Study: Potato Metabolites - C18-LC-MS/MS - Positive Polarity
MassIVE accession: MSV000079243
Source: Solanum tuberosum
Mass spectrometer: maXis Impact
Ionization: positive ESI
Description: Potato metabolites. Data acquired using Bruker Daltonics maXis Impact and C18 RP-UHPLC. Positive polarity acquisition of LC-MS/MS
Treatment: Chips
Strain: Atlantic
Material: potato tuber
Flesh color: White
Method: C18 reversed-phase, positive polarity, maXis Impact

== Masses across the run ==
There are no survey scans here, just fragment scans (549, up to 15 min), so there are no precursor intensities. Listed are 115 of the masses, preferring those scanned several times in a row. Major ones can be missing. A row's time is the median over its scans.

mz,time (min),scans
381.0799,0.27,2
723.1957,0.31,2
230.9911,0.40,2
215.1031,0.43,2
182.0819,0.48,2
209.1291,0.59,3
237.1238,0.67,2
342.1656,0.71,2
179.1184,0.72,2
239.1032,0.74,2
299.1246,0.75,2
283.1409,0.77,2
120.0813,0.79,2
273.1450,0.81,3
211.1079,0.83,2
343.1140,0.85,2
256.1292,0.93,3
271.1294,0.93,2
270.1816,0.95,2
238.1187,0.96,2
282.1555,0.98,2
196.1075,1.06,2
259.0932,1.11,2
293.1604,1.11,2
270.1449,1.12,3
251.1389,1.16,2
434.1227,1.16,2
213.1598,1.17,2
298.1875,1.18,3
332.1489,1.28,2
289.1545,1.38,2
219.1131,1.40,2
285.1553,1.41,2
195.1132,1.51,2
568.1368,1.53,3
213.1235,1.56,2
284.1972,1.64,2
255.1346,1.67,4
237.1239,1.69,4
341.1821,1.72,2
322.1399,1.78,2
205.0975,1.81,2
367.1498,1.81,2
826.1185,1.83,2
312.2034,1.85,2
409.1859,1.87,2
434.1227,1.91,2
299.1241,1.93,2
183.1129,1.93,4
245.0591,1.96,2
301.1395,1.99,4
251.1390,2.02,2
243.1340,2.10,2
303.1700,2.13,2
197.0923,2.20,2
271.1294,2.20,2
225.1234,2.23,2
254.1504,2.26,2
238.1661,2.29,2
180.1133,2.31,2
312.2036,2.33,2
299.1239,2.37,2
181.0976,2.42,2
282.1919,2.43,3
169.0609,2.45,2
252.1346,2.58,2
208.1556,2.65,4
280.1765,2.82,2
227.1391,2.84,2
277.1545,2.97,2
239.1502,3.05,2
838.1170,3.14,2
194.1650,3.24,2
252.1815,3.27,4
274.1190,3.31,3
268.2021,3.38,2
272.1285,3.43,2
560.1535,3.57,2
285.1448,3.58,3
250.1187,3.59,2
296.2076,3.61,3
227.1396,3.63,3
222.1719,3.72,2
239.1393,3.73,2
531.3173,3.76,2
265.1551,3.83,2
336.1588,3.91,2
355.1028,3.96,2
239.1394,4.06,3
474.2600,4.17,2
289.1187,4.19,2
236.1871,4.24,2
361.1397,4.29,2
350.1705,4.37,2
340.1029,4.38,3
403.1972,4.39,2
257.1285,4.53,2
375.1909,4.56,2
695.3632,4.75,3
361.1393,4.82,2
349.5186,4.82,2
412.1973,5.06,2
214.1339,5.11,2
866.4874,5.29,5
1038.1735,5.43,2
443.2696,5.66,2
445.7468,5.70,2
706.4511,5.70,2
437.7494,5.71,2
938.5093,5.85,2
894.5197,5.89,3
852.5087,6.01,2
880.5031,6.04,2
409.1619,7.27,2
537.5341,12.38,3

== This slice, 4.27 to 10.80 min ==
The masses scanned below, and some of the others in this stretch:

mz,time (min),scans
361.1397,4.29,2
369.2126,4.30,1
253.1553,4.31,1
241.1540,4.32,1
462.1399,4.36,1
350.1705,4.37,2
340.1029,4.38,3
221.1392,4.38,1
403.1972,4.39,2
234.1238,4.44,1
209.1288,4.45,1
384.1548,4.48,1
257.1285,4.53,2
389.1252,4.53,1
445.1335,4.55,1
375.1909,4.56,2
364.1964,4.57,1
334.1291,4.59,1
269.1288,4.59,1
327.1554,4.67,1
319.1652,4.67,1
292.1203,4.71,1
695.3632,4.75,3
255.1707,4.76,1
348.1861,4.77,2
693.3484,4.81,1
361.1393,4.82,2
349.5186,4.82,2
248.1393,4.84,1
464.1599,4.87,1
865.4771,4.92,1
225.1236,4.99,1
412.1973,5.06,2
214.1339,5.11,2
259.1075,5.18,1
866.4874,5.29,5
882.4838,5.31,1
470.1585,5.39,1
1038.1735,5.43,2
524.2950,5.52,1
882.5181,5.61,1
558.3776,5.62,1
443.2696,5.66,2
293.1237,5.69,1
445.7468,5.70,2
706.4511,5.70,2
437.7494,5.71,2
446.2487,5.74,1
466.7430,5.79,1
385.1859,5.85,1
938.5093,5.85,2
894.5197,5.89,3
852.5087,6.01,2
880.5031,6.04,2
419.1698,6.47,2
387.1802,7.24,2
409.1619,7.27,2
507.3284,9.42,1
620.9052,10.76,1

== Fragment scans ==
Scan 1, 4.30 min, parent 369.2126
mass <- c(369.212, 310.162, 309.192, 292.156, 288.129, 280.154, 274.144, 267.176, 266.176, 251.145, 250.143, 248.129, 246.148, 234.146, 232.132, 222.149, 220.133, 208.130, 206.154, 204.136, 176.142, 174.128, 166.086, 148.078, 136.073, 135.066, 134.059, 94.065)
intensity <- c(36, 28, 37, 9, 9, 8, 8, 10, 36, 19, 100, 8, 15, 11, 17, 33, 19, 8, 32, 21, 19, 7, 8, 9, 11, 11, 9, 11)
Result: Losses from the precursor: C2H4O2 to 309.192. Low-mass fragments fit 174.128 C12H16N+, 94.065 C6H8N+.

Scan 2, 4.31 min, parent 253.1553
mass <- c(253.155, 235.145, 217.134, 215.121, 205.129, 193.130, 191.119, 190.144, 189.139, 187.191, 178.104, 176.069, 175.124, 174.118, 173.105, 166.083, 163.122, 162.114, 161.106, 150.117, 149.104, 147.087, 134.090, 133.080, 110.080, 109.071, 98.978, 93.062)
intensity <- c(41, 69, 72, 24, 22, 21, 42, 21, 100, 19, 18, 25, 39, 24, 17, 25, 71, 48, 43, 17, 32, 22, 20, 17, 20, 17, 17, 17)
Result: Assigned product ions: 235.145 C13H19N2O2+, 217.134 C13H17N2O+, 191.119 C11H15N2O+, 189.139 C12H17N2+, 163.122 C10H15N2+, 161.106 C10H13N2+. Tentative composition C13H21N2O3+. (p = 0.58)

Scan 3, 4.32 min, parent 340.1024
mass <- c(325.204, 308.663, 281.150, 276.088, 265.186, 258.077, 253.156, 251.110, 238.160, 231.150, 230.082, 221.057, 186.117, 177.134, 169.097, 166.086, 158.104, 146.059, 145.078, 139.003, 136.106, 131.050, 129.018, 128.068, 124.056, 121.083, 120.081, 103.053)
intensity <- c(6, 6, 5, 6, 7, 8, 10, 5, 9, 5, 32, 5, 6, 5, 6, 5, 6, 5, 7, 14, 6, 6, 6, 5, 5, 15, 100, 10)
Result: Fragments: 258.077 C14H12NO4+, 230.082 C13H12NO3+, 120.081 C8H10N+, 103.053 C8H7+. Tentative composition C15H18NO8+. (p = 0.85) Class: Carboxylic acids and derivatives.

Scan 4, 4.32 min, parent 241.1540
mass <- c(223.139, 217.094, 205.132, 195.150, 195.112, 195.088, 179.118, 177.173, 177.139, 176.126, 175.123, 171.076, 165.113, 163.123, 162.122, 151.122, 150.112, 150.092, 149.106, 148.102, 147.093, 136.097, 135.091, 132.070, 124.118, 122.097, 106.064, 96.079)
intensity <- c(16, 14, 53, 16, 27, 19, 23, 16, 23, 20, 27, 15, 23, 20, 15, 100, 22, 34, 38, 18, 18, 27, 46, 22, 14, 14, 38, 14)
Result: Fragments: 205.132 C12H17N2O+, 195.112 C10H15N2O2+, 151.122 C9H15N2+, 150.092 C9H12NO+, 135.091 C8H11N2+, 106.064 C7H8N+. C12H21N2O3+; most likely C12H20N2O3 as [M+H]+. No structure assigned. (p = 0.81)

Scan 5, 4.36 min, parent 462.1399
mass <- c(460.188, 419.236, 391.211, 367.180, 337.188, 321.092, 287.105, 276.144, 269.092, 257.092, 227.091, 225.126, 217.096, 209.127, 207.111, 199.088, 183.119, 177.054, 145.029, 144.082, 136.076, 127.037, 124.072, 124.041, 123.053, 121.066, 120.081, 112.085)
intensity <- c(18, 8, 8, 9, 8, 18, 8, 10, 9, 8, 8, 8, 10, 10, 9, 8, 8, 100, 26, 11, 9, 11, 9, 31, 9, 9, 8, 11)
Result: Composition C22H24NO10+; not identified further. (p = 0.94) Class: Cinnamic acids and derivatives. This scan alone may not settle the call.

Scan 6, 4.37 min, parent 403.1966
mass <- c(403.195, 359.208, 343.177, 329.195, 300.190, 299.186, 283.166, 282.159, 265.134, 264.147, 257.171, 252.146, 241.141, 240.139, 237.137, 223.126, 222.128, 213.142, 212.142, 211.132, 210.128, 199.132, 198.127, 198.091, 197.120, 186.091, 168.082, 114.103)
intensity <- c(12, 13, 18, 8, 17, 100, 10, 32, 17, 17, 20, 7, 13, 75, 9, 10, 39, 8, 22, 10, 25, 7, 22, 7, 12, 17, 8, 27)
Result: Candidate ion formulas, none certain: C20H27N4O5+, score 0.19. Losses from the precursor: CO2 to 359.208, C2H4O2 to 343.177.

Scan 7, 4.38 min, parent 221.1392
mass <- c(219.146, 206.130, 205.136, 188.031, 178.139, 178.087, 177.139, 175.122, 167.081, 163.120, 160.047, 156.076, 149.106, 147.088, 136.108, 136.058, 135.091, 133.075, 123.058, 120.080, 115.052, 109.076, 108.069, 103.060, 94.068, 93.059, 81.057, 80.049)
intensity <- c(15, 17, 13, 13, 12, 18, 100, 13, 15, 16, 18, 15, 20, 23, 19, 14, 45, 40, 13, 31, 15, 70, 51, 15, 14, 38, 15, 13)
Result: Candidate ion formulas, none certain: C11H17N4O+, score 0.16. Low-mass fragments fit 135.091 C8H11N2+, 109.076 C6H9N2+, 80.049 C5H6N+.

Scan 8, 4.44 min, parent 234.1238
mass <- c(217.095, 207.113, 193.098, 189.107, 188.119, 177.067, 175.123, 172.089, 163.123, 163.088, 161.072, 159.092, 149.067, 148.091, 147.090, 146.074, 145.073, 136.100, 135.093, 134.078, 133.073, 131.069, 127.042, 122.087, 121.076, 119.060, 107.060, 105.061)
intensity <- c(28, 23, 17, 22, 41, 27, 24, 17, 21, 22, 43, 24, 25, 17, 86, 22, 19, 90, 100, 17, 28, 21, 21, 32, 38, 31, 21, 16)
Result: Fragments: 188.119 C11H14N3+, 135.093 C8H11N2+, 121.076 C7H9N2+, 119.060 C7H7N2+. C12H16N3O2+; most likely C12H15N3O2 as [M+H]+. No structure assigned. (p = 0.76)

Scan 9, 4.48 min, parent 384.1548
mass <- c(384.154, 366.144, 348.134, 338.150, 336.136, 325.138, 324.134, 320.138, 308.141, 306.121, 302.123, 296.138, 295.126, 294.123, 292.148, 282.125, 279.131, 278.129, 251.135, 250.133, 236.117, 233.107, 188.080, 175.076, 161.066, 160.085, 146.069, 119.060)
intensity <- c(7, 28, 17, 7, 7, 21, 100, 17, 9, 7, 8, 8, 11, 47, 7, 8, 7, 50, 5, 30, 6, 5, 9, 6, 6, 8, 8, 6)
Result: Assigned ions: 324.134 C18H18N3O3+, 278.129 C17H16N3O+. Tentative composition C20H22N3O5+. (p = 0.59)

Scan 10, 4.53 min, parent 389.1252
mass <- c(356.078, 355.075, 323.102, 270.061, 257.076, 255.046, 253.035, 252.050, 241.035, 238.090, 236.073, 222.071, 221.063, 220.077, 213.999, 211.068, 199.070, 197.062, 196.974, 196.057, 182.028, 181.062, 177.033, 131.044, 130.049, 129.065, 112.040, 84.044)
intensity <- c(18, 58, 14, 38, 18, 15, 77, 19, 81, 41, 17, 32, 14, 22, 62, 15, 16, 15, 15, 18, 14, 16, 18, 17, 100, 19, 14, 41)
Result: Low-mass fragments fit 130.049 C5H8NO3+, 112.040 C5H6NO2+, 84.044 C4H6NO+. Possible markers: 84.044 (glutamate or glutamine fragment).

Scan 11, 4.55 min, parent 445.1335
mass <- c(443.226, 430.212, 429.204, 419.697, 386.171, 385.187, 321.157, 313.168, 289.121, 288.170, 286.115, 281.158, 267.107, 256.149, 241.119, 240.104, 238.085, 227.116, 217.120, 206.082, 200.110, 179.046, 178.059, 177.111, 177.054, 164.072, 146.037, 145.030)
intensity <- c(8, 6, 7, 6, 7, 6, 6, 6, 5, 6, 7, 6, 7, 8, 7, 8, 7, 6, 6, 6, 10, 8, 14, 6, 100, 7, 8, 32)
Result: C19H25O12+; most likely C19H24O12 as [M+H]+. No structure assigned. (p = 0.91) Class: Organooxygen compounds. This scan alone may not settle the call.

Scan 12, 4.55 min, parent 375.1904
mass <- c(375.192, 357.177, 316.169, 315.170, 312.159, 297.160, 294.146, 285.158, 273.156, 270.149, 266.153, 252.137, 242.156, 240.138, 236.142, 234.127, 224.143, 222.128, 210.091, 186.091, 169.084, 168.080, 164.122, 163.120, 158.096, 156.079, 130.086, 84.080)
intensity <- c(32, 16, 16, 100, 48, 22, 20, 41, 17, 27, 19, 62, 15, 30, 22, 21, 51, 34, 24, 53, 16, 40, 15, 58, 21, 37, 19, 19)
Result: Assigned product ions: 315.170 C18H23N2O3+, 252.137 C17H18NO+, 224.143 C16H18N+, 186.091 C12H12NO+. C20H27N2O5+; most likely C20H26N2O5 as [M+H]+. No structure assigned. (p = 0.84)

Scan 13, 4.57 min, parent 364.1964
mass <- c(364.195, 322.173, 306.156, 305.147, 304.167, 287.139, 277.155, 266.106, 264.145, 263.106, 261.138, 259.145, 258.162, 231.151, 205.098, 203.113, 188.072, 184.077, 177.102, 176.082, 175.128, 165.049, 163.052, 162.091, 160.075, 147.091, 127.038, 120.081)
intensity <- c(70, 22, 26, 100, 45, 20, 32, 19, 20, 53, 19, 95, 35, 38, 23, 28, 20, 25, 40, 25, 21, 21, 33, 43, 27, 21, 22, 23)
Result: Low-mass fragments fit 120.081 C8H10N+. Possible markers: 120.081 (phenylalanine immonium).

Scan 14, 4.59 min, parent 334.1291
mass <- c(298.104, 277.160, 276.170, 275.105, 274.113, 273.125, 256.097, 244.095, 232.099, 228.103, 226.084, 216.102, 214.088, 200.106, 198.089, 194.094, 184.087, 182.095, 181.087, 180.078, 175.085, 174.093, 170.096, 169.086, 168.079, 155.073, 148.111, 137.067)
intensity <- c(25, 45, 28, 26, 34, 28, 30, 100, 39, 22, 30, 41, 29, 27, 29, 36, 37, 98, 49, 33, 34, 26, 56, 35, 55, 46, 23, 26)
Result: Peaks explained: 216.102 C13H14NO2+, 181.087 C10H13O3+, 170.096 C12H12N+. C17H20NO6+; most likely C17H19NO6 as [M+H]+. No structure assigned. (p = 0.72)

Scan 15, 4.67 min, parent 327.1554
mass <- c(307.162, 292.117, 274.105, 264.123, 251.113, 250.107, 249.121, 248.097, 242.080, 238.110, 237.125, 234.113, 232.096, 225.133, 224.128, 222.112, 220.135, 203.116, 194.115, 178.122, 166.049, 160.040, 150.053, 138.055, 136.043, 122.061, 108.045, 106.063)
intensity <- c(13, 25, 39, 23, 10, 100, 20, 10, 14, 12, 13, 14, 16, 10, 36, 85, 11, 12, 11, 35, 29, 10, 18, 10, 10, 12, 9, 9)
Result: Fragment formulas: 250.107 C13H16NO4+, 222.112 C12H16NO3+. C15H23N2O6+; most likely C15H22N2O6 as [M+H]+. No structure assigned. (p = 0.74)

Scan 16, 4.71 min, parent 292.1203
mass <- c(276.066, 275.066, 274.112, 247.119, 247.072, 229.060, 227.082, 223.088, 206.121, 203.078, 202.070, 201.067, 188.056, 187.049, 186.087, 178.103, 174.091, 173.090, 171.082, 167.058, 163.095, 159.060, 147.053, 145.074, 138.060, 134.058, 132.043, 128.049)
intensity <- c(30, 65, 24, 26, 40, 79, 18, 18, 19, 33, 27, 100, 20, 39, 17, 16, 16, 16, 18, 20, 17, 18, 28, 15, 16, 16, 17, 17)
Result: Losses from the precursor: C3H2O3 to 206.121. Low-mass fragments fit 128.049 C9H6N+.

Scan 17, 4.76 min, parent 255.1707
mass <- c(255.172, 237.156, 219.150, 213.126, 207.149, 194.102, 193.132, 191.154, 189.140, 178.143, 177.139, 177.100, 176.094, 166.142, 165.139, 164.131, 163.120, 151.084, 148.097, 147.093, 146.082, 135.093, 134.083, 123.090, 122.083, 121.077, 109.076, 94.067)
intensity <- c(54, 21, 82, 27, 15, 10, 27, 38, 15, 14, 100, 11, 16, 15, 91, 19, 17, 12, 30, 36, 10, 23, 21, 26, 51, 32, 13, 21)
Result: Fragment formulas: 177.139 C11H17N2+, 165.139 C10H17N2+. C13H23N2O3+; most likely C13H22N2O3 as [M+H]+. No structure assigned. (p = 0.78)

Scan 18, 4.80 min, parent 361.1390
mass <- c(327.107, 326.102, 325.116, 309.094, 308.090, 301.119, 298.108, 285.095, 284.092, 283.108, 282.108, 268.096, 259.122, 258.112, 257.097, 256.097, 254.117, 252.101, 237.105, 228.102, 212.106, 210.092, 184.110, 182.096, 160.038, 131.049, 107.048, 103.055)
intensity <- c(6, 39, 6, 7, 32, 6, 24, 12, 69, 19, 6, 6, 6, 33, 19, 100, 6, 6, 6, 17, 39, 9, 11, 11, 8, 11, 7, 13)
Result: Fragments: 326.102 C18H16NO5+, 308.090 C18H14NO4+, 284.092 C16H14NO4+, 258.112 C15H16NO3+, 256.097 C15H14NO3+, 212.106 C14H14NO+. C18H21N2O6+; most likely C18H20N2O6 as [M+H]+. No structure assigned. (p = 0.87)

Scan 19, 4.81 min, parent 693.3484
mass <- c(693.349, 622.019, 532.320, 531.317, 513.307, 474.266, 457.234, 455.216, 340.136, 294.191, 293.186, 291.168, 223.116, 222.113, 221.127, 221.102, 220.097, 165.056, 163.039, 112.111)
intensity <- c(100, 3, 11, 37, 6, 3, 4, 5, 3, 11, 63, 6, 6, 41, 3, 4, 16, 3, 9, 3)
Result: Peaks explained: 293.186 C16H25N2O3+, 222.113 C12H16NO3+. [M+H]+ of C37H48N4O9, probably O=C(C=Cc1ccc(O)c(O)c1)NCCCN(CCCCNCCCNC(=O)CCc1ccc(O)c(O)c1)C(=O)CCc1ccc(O)c(O)c1. (p = 0.73). Class: Phenols.
Candidates for C37H48N4O9 [M+H]+, with the chance of each:
O=C(C=Cc1ccc(O)c(O)c1)NCCCN(CCCCNCCCNC(=O)CCc1ccc(O)c(O)c1)C(=O)CCc1ccc(O)c(O)c1 (0.73)
something else (0.27)

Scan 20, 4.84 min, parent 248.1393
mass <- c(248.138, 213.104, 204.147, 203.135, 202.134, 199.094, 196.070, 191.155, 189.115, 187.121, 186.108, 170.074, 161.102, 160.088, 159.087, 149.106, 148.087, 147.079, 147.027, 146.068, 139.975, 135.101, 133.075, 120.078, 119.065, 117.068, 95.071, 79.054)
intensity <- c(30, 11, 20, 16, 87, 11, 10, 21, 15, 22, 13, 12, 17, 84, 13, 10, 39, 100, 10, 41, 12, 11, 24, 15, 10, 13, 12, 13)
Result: C13H18N3O2+; most likely C13H17N3O2 as [M+H]+. No structure assigned. (p = 0.83)

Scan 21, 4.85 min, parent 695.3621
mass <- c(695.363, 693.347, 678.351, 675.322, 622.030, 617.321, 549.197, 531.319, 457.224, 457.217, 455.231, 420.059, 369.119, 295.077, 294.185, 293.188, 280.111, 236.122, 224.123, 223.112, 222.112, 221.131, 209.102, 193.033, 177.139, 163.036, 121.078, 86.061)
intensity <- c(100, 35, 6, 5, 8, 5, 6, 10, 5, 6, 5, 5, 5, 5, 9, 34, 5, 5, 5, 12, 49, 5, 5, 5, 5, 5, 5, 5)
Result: Tentative composition C37H51N4O9+. This scan alone may not settle the call. (p = 0.66).
Candidates for C37H50N4O9 [M+H]+, with the chance of each:
O=C(CCc1ccc(O)c(O)c1)NCCCNCCCCN(CCCNC(=O)CCc1ccc(O)c(O)c1)C(=O)CCc1ccc(O)c(O)c1 (in silico) (0.07)
NCCCN(CCCCN(CCCNC(=O)CCc1ccc(O)c(O)c1)C(=O)CCc1ccc(O)c(O)c1)C(=O)CCc1ccc(O)c(O)c1 (0.05)
something else (0.88)

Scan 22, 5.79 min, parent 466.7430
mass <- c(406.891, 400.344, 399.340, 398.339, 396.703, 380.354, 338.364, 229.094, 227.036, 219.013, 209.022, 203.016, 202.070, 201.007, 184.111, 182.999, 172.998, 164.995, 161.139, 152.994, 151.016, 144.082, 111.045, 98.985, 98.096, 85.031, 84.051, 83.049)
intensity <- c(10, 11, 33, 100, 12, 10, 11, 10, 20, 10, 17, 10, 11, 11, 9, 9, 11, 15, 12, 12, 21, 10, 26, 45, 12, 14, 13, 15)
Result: Low-mass fragments fit 161.139 C6H17N4O+, 111.045 C6H7O2+, 98.096 C6H12N+.

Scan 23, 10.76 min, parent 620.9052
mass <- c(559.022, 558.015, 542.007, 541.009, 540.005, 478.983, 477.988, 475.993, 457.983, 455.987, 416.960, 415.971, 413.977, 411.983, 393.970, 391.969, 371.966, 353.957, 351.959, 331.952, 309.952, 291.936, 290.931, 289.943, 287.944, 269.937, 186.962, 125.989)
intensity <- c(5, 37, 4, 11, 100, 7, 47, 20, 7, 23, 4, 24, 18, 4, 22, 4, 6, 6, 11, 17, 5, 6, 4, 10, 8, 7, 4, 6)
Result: Reads as inorganic or metal-containing ion. (p = 0.80)

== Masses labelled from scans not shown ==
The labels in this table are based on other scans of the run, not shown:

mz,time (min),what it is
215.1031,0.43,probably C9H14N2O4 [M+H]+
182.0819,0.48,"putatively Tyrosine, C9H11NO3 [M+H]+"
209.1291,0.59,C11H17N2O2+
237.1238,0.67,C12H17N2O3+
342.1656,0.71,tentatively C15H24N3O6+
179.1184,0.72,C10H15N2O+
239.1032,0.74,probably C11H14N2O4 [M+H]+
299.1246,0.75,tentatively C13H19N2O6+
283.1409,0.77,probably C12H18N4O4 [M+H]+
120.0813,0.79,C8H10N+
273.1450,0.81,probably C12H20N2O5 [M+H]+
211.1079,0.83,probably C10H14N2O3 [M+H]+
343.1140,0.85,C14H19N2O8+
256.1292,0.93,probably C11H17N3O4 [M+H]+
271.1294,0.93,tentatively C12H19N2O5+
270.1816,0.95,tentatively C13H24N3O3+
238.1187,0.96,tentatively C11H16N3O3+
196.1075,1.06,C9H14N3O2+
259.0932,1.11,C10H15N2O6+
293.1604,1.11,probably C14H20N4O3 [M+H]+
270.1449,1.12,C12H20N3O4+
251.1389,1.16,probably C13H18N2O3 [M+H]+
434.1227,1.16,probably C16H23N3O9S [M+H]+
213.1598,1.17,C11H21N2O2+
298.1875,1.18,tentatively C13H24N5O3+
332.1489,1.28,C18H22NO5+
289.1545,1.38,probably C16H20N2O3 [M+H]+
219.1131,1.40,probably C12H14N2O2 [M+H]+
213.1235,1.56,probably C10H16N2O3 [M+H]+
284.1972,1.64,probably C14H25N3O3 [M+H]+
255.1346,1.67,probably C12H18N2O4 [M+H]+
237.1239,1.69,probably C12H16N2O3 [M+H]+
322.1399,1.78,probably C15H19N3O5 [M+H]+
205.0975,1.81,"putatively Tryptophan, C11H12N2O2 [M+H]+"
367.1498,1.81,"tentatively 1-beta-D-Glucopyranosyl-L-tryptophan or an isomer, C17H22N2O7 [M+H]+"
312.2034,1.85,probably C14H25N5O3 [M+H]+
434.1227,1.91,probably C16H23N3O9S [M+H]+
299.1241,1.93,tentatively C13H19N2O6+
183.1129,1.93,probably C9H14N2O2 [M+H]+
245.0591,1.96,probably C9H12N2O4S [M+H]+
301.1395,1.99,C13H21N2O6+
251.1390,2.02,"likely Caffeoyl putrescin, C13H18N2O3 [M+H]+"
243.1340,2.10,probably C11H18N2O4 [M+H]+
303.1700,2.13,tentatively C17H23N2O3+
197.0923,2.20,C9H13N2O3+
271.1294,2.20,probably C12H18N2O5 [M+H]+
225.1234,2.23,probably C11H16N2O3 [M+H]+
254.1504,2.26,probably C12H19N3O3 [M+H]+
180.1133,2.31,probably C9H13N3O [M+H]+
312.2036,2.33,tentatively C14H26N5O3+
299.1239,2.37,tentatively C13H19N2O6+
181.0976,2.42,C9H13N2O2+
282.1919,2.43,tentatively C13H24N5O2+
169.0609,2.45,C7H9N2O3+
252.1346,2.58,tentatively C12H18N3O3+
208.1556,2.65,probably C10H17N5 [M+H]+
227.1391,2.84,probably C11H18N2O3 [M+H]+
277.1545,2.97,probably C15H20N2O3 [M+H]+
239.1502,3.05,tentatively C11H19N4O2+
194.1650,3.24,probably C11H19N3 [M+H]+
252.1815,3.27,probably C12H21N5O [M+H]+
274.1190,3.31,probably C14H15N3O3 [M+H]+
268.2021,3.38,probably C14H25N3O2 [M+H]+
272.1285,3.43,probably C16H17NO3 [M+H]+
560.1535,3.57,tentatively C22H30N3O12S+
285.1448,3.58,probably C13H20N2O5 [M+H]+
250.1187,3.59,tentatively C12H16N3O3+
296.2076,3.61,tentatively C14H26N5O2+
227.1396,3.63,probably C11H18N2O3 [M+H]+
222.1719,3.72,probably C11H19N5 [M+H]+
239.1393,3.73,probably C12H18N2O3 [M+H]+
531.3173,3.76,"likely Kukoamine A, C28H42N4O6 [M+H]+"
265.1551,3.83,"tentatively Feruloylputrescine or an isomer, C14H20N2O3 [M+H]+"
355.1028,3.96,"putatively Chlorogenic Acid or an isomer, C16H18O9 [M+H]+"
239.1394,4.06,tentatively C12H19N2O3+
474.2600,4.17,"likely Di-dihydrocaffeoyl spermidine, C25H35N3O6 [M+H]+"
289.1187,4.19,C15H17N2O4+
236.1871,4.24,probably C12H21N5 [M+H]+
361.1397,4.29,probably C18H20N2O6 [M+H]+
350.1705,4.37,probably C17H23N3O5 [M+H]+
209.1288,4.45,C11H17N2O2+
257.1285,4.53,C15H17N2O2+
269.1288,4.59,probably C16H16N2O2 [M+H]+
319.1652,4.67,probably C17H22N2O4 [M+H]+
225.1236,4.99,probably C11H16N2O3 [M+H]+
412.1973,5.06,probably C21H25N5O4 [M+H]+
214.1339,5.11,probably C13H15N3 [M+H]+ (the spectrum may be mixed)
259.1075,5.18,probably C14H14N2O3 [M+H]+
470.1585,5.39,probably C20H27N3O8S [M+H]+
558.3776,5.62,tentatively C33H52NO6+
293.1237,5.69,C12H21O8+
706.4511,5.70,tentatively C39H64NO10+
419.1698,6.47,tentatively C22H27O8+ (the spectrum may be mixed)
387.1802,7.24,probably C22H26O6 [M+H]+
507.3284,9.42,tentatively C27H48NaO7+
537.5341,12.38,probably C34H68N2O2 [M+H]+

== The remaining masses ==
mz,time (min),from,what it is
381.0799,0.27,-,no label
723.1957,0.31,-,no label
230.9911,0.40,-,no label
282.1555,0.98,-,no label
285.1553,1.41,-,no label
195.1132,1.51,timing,probably [M+H-H2O]+ of the molecule that gives 213.1235 (C10H16N2O3)
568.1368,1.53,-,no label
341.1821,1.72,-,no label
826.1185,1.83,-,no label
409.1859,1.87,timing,probably [2M+H]+ of the molecule that gives 205.0975 (putatively Tryptophan)
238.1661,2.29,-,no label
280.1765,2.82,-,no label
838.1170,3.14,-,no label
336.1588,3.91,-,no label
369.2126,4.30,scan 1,no label
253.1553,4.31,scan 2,tentatively C13H21N2O3+
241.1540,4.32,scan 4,probably C12H20N2O3 [M+H]+
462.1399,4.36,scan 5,probably C22H24NO10+
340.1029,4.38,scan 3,tentatively C15H18NO8+
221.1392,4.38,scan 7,no label
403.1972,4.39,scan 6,no label
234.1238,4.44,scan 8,probably C12H15N3O2 [M+H]+
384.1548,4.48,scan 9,tentatively C20H22N3O5+
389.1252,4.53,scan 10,no label
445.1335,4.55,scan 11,probably C19H24O12 [M+H]+
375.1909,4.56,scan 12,probably C20H26N2O5 [M+H]+
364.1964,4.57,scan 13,no label
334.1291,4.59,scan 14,probably C17H19NO6 [M+H]+
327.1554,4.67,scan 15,probably C15H22N2O6 [M+H]+
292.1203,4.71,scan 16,no label
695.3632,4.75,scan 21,tentatively C37H51N4O9+
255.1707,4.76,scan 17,probably C13H22N2O3 [M+H]+
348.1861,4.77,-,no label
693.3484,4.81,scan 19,"likely O=C(C=Cc1ccc(O)c(O)c1)NCCCN(CCCCNCCCNC(=O)CCc1ccc(O)c(O)c1)C(=O)CCc1ccc(O)c(O)c1, C37H48N4O9 [M+H]+"
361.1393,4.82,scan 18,probably C18H20N2O6 [M+H]+
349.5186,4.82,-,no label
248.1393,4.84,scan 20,probably C13H17N3O2 [M+H]+
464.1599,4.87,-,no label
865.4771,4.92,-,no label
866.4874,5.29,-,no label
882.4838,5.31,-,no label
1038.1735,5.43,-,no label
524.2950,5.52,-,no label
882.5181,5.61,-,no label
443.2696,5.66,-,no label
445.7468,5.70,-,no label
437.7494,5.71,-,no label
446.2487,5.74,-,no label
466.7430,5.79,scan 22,no label
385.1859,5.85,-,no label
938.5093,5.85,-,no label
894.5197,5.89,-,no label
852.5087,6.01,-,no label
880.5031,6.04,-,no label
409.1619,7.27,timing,probably [M+Na]+ of the molecule that gives 387.1802 (C22H26O6)
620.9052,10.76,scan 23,probably an inorganic or metal-containing ion

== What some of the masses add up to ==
- At 1.56 min, 2 masses probably come from one molecule, C10H16N2O3: 213.1235 [M+H]+ and 195.1132 [M+H-H2O]+.
- At 1.81 min, 2 masses probably come from one molecule, putatively Tryptophan (C11H12N2O2): 205.0975 [M+H]+ and 409.1859 [2M+H]+.
- At 7.24 min, 2 masses probably come from one molecule, C22H26O6: 387.1802 [M+H]+ and 409.1619 [M+Na]+.